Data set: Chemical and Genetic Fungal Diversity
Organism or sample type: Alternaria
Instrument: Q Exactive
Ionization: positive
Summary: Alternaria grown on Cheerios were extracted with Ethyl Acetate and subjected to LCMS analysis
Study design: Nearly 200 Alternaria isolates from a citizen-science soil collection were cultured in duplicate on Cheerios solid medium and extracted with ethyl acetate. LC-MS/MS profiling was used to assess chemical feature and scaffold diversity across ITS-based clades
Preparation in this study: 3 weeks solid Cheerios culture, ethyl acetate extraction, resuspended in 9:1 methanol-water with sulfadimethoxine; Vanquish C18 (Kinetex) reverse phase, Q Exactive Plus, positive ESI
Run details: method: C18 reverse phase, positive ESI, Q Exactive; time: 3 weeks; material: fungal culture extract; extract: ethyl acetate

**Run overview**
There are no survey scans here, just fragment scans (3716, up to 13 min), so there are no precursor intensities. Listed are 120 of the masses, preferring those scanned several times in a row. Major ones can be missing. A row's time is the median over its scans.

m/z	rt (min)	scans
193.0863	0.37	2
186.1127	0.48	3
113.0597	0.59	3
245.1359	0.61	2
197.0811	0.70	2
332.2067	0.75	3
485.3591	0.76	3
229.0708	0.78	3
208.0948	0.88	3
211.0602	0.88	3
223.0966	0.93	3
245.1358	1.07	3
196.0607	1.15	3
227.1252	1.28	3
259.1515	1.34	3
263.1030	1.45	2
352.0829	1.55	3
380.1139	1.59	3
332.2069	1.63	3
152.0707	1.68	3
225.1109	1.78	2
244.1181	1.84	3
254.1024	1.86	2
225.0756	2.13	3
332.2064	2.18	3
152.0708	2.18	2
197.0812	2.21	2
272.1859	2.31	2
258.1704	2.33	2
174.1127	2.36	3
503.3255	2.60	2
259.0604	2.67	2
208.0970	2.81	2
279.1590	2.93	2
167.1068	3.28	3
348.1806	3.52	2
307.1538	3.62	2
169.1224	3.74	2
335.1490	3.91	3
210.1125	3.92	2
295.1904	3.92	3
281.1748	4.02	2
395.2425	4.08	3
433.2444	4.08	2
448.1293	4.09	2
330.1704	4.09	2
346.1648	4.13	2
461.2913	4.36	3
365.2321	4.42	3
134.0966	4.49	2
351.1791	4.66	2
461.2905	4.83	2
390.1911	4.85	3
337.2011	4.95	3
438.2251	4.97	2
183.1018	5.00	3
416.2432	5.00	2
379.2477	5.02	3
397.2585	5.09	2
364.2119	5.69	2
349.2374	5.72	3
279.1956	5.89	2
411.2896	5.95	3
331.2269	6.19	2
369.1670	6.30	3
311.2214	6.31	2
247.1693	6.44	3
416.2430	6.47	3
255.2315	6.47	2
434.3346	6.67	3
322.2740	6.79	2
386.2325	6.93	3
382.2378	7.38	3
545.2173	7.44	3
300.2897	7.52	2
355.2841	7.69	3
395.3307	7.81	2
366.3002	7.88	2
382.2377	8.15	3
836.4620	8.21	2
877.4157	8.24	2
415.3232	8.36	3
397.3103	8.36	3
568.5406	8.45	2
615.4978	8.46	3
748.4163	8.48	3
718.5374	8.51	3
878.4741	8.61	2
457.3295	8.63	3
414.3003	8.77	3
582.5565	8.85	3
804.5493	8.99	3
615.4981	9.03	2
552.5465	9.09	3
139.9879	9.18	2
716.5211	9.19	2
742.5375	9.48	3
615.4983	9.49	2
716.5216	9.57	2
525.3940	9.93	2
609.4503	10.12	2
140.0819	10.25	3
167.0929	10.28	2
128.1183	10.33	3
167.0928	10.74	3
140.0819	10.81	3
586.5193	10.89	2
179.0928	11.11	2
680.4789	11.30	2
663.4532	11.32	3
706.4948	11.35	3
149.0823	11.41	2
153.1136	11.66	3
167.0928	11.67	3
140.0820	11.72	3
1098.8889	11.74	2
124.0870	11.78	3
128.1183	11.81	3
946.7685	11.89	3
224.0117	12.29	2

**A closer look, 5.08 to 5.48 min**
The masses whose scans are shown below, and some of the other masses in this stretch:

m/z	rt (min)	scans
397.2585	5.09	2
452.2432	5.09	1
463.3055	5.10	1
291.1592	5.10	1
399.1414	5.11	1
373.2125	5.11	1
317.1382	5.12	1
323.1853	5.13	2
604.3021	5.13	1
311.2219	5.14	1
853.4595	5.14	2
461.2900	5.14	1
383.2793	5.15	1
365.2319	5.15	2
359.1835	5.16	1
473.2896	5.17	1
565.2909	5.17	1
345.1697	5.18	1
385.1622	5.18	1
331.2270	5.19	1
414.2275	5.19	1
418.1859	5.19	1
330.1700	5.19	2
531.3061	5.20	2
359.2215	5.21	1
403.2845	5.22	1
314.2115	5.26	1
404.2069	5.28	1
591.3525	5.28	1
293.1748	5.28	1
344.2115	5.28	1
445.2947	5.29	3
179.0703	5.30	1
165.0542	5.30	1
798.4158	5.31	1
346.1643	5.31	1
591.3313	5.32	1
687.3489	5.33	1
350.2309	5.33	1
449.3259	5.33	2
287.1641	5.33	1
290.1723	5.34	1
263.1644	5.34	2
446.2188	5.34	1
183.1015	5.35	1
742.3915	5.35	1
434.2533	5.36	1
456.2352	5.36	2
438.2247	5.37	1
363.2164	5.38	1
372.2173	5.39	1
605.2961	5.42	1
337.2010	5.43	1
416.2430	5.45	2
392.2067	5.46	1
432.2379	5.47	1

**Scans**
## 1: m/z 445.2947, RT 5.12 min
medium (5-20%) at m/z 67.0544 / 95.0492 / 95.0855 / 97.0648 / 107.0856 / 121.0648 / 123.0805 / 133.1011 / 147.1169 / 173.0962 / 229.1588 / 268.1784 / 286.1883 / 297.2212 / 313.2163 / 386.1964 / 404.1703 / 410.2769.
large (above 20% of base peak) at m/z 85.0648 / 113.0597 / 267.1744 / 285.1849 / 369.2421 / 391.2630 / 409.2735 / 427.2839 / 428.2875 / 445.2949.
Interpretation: Assigned ions: 427.2839 C27H39O4+, 409.2735 C27H37O3+, 285.1849 C19H25O2+, 267.1744 C19H23O+. The ion is C27H41O5+. Confidence 1.00.

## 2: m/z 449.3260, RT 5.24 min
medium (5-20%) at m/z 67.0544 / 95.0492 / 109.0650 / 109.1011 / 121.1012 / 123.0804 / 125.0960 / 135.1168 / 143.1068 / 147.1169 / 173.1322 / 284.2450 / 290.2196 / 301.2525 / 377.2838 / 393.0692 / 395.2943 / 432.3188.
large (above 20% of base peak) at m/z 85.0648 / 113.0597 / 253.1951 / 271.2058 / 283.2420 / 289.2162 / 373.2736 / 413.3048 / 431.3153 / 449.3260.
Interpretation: Assigned product ions: 431.3153 C27H43O4+, 289.2162 C19H29O2+, 283.2420 C21H31+. The ion is C27H45O5+. Confidence 1.00. Likely class: Steroids and steroid derivatives.

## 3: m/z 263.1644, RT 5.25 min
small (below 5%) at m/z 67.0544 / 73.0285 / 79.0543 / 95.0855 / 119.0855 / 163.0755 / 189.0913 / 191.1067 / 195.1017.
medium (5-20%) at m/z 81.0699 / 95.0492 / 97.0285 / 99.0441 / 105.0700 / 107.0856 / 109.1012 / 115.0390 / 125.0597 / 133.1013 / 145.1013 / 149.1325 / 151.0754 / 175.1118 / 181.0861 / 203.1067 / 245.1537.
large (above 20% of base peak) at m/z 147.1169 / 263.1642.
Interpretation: Fragment formulas: 245.1537 C16H21O2+, 151.0754 C9H11O2+, 97.0285 C5H5O2+. The ion is C16H23O3+. Confidence 1.00.
Possible structures for C16H24O4 [M+H-H2O]+ (probability): CC1CCCC=CC2CC(O)CC2C(O)C=CC(=O)O1 (28%); other (72%)

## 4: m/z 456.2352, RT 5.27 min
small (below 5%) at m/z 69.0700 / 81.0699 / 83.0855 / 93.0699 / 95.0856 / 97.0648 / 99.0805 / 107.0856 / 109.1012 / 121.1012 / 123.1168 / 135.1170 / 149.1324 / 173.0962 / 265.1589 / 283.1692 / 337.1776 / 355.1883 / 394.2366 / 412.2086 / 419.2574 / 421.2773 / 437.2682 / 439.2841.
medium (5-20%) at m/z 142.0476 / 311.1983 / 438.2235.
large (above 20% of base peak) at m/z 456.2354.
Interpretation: Peaks explained: 311.1983 C19H28NaO2+, 142.0476 C4H9NNaO3+. C24H35NNaO6+; most likely C24H35NO6 as [M+Na]+. No structure assigned. Confidence 0.98.

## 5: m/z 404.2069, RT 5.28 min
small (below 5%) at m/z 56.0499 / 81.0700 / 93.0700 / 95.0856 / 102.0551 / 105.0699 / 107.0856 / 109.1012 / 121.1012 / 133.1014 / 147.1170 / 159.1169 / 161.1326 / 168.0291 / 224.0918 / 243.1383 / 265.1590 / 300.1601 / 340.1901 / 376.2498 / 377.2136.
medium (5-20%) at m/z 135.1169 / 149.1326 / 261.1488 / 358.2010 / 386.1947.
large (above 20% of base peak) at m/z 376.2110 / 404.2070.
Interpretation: Assigned product ions: 376.2110 C21H30NO5+, 149.1326 C11H17+, 135.1169 C10H15+. C22H30NO6+; most likely C22H29NO6 as [M+H]+. No structure assigned. Confidence 0.86.

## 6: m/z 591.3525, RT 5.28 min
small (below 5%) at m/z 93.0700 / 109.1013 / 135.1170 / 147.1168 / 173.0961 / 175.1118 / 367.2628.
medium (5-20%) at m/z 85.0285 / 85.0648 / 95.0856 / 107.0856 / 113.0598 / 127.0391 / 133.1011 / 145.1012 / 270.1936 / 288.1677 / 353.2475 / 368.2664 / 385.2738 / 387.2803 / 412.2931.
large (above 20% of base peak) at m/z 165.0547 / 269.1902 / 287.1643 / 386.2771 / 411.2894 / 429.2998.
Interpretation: Fragment formulas: 429.2998 C27H41O4+, 411.2894 C27H39O3+, 353.2475 C24H33O2+, 287.1643 C18H23O3+, 269.1902 C19H25O+, 165.0547 C9H9O3+. C33H51O9+; most likely C33H50O9 as [M+H]+. No structure assigned. Confidence 0.95. Likely class: Steroids and steroid derivatives.

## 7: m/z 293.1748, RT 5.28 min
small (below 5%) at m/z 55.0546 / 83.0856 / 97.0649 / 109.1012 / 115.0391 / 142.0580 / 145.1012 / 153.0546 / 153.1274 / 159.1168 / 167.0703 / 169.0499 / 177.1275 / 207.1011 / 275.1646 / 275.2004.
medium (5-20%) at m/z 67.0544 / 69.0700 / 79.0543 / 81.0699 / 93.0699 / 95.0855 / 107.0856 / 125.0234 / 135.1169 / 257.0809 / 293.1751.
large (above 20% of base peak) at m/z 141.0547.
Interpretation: Fragment formulas: 141.0547 C7H9O3+, 135.1169 C10H15+, 125.0234 C6H5O3+. The ion is C17H25O4+. Confidence 1.00.

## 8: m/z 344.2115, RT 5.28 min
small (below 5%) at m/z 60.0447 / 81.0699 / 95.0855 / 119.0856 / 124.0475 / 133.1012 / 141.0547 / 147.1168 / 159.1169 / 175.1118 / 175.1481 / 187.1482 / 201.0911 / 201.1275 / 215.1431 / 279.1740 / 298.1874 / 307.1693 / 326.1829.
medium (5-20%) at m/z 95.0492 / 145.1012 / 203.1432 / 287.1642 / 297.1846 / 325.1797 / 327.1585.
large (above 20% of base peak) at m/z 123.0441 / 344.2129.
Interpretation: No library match. No confident formula. By mass alone: 145.1012 C11H13+, 141.0547 C7H9O3+, 123.0441 C7H7O2+, 95.0855 C7H11+, 95.0492 C6H7O+.

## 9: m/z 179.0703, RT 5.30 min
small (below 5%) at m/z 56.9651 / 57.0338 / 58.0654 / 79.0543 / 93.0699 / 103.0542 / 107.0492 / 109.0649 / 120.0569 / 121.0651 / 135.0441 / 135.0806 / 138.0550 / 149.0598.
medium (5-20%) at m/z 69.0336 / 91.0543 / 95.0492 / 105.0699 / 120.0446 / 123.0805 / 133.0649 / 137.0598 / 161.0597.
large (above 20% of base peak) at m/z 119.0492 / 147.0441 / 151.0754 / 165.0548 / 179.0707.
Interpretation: Assigned product ions: 151.0754 C9H11O2+, 147.0441 C9H7O2+, 119.0492 C8H7O+. The ion is C10H11O3+. Confidence 1.00.

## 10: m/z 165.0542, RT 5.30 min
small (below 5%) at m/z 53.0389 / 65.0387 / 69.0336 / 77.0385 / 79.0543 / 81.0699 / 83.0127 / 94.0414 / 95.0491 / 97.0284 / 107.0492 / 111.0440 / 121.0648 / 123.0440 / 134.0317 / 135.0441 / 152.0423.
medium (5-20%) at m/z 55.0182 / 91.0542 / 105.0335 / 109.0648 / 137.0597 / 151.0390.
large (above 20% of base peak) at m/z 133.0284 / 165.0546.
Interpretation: Fragments: 151.0390 C8H7O3+, 137.0597 C8H9O2+, 133.0284 C8H5O2+, 105.0335 C7H5O+, 91.0542 C7H7+, 55.0182 C3H3O+. The ion is C9H9O3+. Confidence 1.00.

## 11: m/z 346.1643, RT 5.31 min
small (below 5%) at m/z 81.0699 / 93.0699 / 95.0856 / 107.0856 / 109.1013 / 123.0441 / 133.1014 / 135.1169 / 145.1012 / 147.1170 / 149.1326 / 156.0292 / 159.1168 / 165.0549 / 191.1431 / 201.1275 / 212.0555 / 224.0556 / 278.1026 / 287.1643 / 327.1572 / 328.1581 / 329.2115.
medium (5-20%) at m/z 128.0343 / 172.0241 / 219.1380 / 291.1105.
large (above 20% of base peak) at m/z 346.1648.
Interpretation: Tentative composition C19H24NO5+. This spectrum alone may not be enough to confirm it. Confidence 0.60.

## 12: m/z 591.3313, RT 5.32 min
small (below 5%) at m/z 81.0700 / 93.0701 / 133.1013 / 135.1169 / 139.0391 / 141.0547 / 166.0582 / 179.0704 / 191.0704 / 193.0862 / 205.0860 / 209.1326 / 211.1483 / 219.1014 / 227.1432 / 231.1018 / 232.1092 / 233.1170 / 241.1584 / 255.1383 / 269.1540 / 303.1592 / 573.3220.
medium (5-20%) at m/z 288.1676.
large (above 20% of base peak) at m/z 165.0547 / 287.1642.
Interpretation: Assigned ions: 287.1642 C18H23O3+, 165.0547 C9H9O3+. The ion is best explained as C36H47O7+.

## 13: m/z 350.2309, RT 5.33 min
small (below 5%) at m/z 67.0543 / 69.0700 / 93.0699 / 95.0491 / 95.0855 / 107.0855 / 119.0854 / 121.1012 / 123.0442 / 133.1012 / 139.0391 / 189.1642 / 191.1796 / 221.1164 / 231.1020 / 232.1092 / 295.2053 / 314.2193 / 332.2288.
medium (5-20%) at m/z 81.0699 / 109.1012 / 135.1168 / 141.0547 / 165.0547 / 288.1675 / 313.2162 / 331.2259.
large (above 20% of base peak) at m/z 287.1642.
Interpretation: Tentative composition C18H33NNaO4+. This ion alone may not settle the call.

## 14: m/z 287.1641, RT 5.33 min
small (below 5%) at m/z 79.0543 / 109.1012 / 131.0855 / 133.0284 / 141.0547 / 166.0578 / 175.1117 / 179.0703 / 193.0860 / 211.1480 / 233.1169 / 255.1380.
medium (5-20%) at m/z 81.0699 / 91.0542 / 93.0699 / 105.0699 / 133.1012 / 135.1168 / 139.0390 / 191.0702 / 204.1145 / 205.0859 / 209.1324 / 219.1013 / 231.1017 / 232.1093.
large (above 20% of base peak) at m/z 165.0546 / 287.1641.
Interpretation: Fragment formulas: 231.1017 C14H15O3+, 165.0546 C9H9O3+, 139.0390 C7H7O3+. The ion is C18H23O3+. Confidence 0.99.

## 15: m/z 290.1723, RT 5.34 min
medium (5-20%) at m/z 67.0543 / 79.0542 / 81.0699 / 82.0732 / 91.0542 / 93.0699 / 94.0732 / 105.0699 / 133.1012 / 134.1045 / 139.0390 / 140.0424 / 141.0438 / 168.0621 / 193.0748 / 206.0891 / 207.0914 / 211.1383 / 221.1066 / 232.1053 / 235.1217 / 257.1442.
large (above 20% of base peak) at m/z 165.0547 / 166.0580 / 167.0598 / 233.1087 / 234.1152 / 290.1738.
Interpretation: Tentative composition C15H25NNaO3+. This ion alone may not settle the call. Much of the strong signal is not assigned to this ion.

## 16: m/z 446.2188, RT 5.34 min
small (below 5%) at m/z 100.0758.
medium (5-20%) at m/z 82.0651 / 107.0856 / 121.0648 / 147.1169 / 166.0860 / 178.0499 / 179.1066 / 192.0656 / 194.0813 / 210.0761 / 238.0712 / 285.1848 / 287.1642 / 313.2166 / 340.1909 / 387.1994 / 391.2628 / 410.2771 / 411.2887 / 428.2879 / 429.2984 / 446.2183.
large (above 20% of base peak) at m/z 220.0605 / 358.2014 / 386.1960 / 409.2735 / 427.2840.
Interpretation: Peaks explained: 386.1960 C22H28NO5+, 220.0605 C11H10NO4+. C24H32NO7+; most likely C24H31NO7 as [M+H]+. No structure assigned. Confidence 0.83.

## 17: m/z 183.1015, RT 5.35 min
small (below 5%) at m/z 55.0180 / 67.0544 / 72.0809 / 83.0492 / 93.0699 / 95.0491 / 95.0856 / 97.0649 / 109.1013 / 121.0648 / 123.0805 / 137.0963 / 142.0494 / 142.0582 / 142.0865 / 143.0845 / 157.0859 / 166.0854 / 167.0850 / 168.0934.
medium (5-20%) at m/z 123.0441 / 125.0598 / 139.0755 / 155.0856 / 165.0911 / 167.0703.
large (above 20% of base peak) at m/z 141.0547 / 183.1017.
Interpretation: Fragments: 141.0547 C7H9O3+, 139.0755 C8H11O2+, 125.0598 C7H9O2+. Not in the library, but it fragments like 2-Methyl-5-(prop-1-en-2-yl)cyclohex-3-enone (C=C(C)C1C=CC(C)C(=O)C1) offset by +31.9898 = +O2. Ion C10H15O3+, neutral C10H14O3. The scaffold is a hypothesis.

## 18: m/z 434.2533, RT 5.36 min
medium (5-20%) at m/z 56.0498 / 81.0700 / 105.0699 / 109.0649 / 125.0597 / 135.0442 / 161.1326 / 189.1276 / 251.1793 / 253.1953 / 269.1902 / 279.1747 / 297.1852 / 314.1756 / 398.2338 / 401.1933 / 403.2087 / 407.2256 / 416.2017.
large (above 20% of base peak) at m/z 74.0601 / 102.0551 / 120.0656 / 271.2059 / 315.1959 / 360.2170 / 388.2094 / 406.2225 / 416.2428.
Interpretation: Appears at about the same time as scan 4, and the two masses fit one molecule, C24H35NO6, as [M+Na]+ there and [M+H]+ here. So this ion is probably C24H36NO6+.

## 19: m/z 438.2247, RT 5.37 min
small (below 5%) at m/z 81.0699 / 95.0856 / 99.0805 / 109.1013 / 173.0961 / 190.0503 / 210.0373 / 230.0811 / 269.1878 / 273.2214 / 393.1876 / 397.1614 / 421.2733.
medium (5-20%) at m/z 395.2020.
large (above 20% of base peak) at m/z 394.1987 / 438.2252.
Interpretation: Assigned ions: 394.1987 C22H29NNaO4+, 230.0811 C13H12NO3+, 210.0373 C7H9NNaO5+. C24H33NNaO5+; most likely C24H33NO5 as [M+Na]+. No structure assigned. Confidence 0.95.

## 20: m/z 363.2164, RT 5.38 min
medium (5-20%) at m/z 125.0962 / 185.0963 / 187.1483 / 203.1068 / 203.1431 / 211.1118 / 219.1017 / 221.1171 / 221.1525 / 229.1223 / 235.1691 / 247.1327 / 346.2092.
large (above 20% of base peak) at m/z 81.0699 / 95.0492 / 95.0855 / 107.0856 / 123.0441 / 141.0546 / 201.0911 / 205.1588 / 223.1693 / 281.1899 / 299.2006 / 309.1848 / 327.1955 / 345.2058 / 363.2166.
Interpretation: Assigned product ions: 345.2058 C21H29O4+, 327.1955 C21H27O3+, 309.1848 C21H25O2+, 223.1693 C14H23O2+, 141.0546 C7H9O3+, 123.0441 C7H7O2+. The ion is C21H31O5+. Confidence 1.00. Likely class: Prenol lipids.

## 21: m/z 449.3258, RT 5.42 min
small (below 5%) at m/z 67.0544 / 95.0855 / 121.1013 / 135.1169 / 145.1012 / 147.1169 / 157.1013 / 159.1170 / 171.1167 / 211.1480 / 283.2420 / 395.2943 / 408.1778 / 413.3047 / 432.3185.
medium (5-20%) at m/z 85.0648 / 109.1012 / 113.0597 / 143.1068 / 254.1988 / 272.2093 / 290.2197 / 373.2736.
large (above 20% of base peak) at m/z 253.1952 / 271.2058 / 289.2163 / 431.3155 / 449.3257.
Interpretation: Fragment formulas: 431.3155 C27H43O4+, 289.2163 C19H29O2+, 271.2058 C19H27O+. The ion is C27H45O5+. Confidence 1.00. Likely class: Steroids and steroid derivatives.

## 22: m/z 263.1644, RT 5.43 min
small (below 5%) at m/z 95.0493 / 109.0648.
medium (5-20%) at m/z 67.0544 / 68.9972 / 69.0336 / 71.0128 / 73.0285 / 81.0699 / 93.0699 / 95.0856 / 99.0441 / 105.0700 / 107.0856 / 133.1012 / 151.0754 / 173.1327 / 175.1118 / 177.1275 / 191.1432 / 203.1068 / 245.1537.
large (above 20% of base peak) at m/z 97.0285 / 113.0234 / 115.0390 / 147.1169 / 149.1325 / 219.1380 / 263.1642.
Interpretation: Assigned ions: 219.1380 C14H19O2+, 149.1325 C11H17+. C16H23O3+; most likely C16H22O3 as [M+H]+. No structure assigned. Confidence 0.75.

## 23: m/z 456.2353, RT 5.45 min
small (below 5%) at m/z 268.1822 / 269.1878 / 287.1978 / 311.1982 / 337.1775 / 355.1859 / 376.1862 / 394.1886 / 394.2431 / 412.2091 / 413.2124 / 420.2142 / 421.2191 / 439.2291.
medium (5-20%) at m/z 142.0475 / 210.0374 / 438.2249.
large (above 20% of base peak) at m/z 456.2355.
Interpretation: Fragment formulas: 438.2249 C24H33NNaO5+, 210.0374 C7H9NNaO5+. C24H35NNaO6+; most likely C24H35NO6 as [M+Na]+. No structure assigned. Confidence 0.97.

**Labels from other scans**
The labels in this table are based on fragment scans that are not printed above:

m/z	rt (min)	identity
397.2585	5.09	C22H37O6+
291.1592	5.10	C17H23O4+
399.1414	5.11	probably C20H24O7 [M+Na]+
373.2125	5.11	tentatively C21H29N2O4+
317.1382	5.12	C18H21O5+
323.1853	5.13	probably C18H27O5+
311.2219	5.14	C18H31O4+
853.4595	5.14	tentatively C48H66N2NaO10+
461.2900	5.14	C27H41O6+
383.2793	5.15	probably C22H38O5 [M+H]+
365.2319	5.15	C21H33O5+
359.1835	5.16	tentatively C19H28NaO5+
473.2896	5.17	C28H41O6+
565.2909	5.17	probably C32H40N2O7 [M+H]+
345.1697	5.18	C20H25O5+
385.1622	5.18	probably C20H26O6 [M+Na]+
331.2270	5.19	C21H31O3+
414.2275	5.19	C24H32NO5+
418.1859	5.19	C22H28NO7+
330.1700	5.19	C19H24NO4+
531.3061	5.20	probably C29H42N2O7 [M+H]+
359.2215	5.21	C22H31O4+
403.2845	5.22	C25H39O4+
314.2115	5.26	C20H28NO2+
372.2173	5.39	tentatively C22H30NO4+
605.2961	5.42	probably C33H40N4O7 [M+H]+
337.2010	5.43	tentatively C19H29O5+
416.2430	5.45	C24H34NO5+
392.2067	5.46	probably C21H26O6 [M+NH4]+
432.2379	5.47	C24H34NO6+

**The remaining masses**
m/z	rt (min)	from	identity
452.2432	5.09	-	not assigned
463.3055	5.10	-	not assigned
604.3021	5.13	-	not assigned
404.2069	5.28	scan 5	probably C22H29NO6 [M+H]+
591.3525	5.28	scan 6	probably C33H50O9 [M+H]+
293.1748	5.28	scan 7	C17H25O4+
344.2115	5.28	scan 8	not assigned
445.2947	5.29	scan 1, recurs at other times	C27H41O5+ (perhaps background, or a peak's tail)
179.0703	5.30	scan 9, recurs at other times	C10H11O3+ (perhaps background, or a peak's tail)
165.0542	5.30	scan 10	C9H9O3+
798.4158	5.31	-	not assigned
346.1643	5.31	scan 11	tentatively C19H24NO5+
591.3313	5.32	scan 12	C36H47O7+
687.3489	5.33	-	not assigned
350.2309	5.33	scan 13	tentatively C18H33NNaO4+
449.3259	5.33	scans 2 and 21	C27H45O5+
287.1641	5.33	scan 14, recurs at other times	C18H23O3+ (perhaps background, or a peak's tail)
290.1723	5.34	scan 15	tentatively C15H25NNaO3+ (the spectrum may be mixed)
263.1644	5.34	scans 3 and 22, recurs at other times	probably C16H22O3 [M+H]+ (perhaps background, or a peak's tail)
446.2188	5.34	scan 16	probably C24H31NO7 [M+H]+
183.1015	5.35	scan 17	C10H15O3+
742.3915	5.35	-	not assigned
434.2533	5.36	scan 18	probably C24H35NO6 [M+H]+
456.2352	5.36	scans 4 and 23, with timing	probably [M+Na]+ of the molecule that gives 434.2533 (C24H35NO6)
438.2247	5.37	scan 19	probably C24H33NO5 [M+Na]+
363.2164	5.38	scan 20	C21H31O5+

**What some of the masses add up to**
- At 5.36 min, 2 masses probably come from one molecule, C24H35NO6: 434.2533 [M+H]+ and 456.2352 [M+Na]+.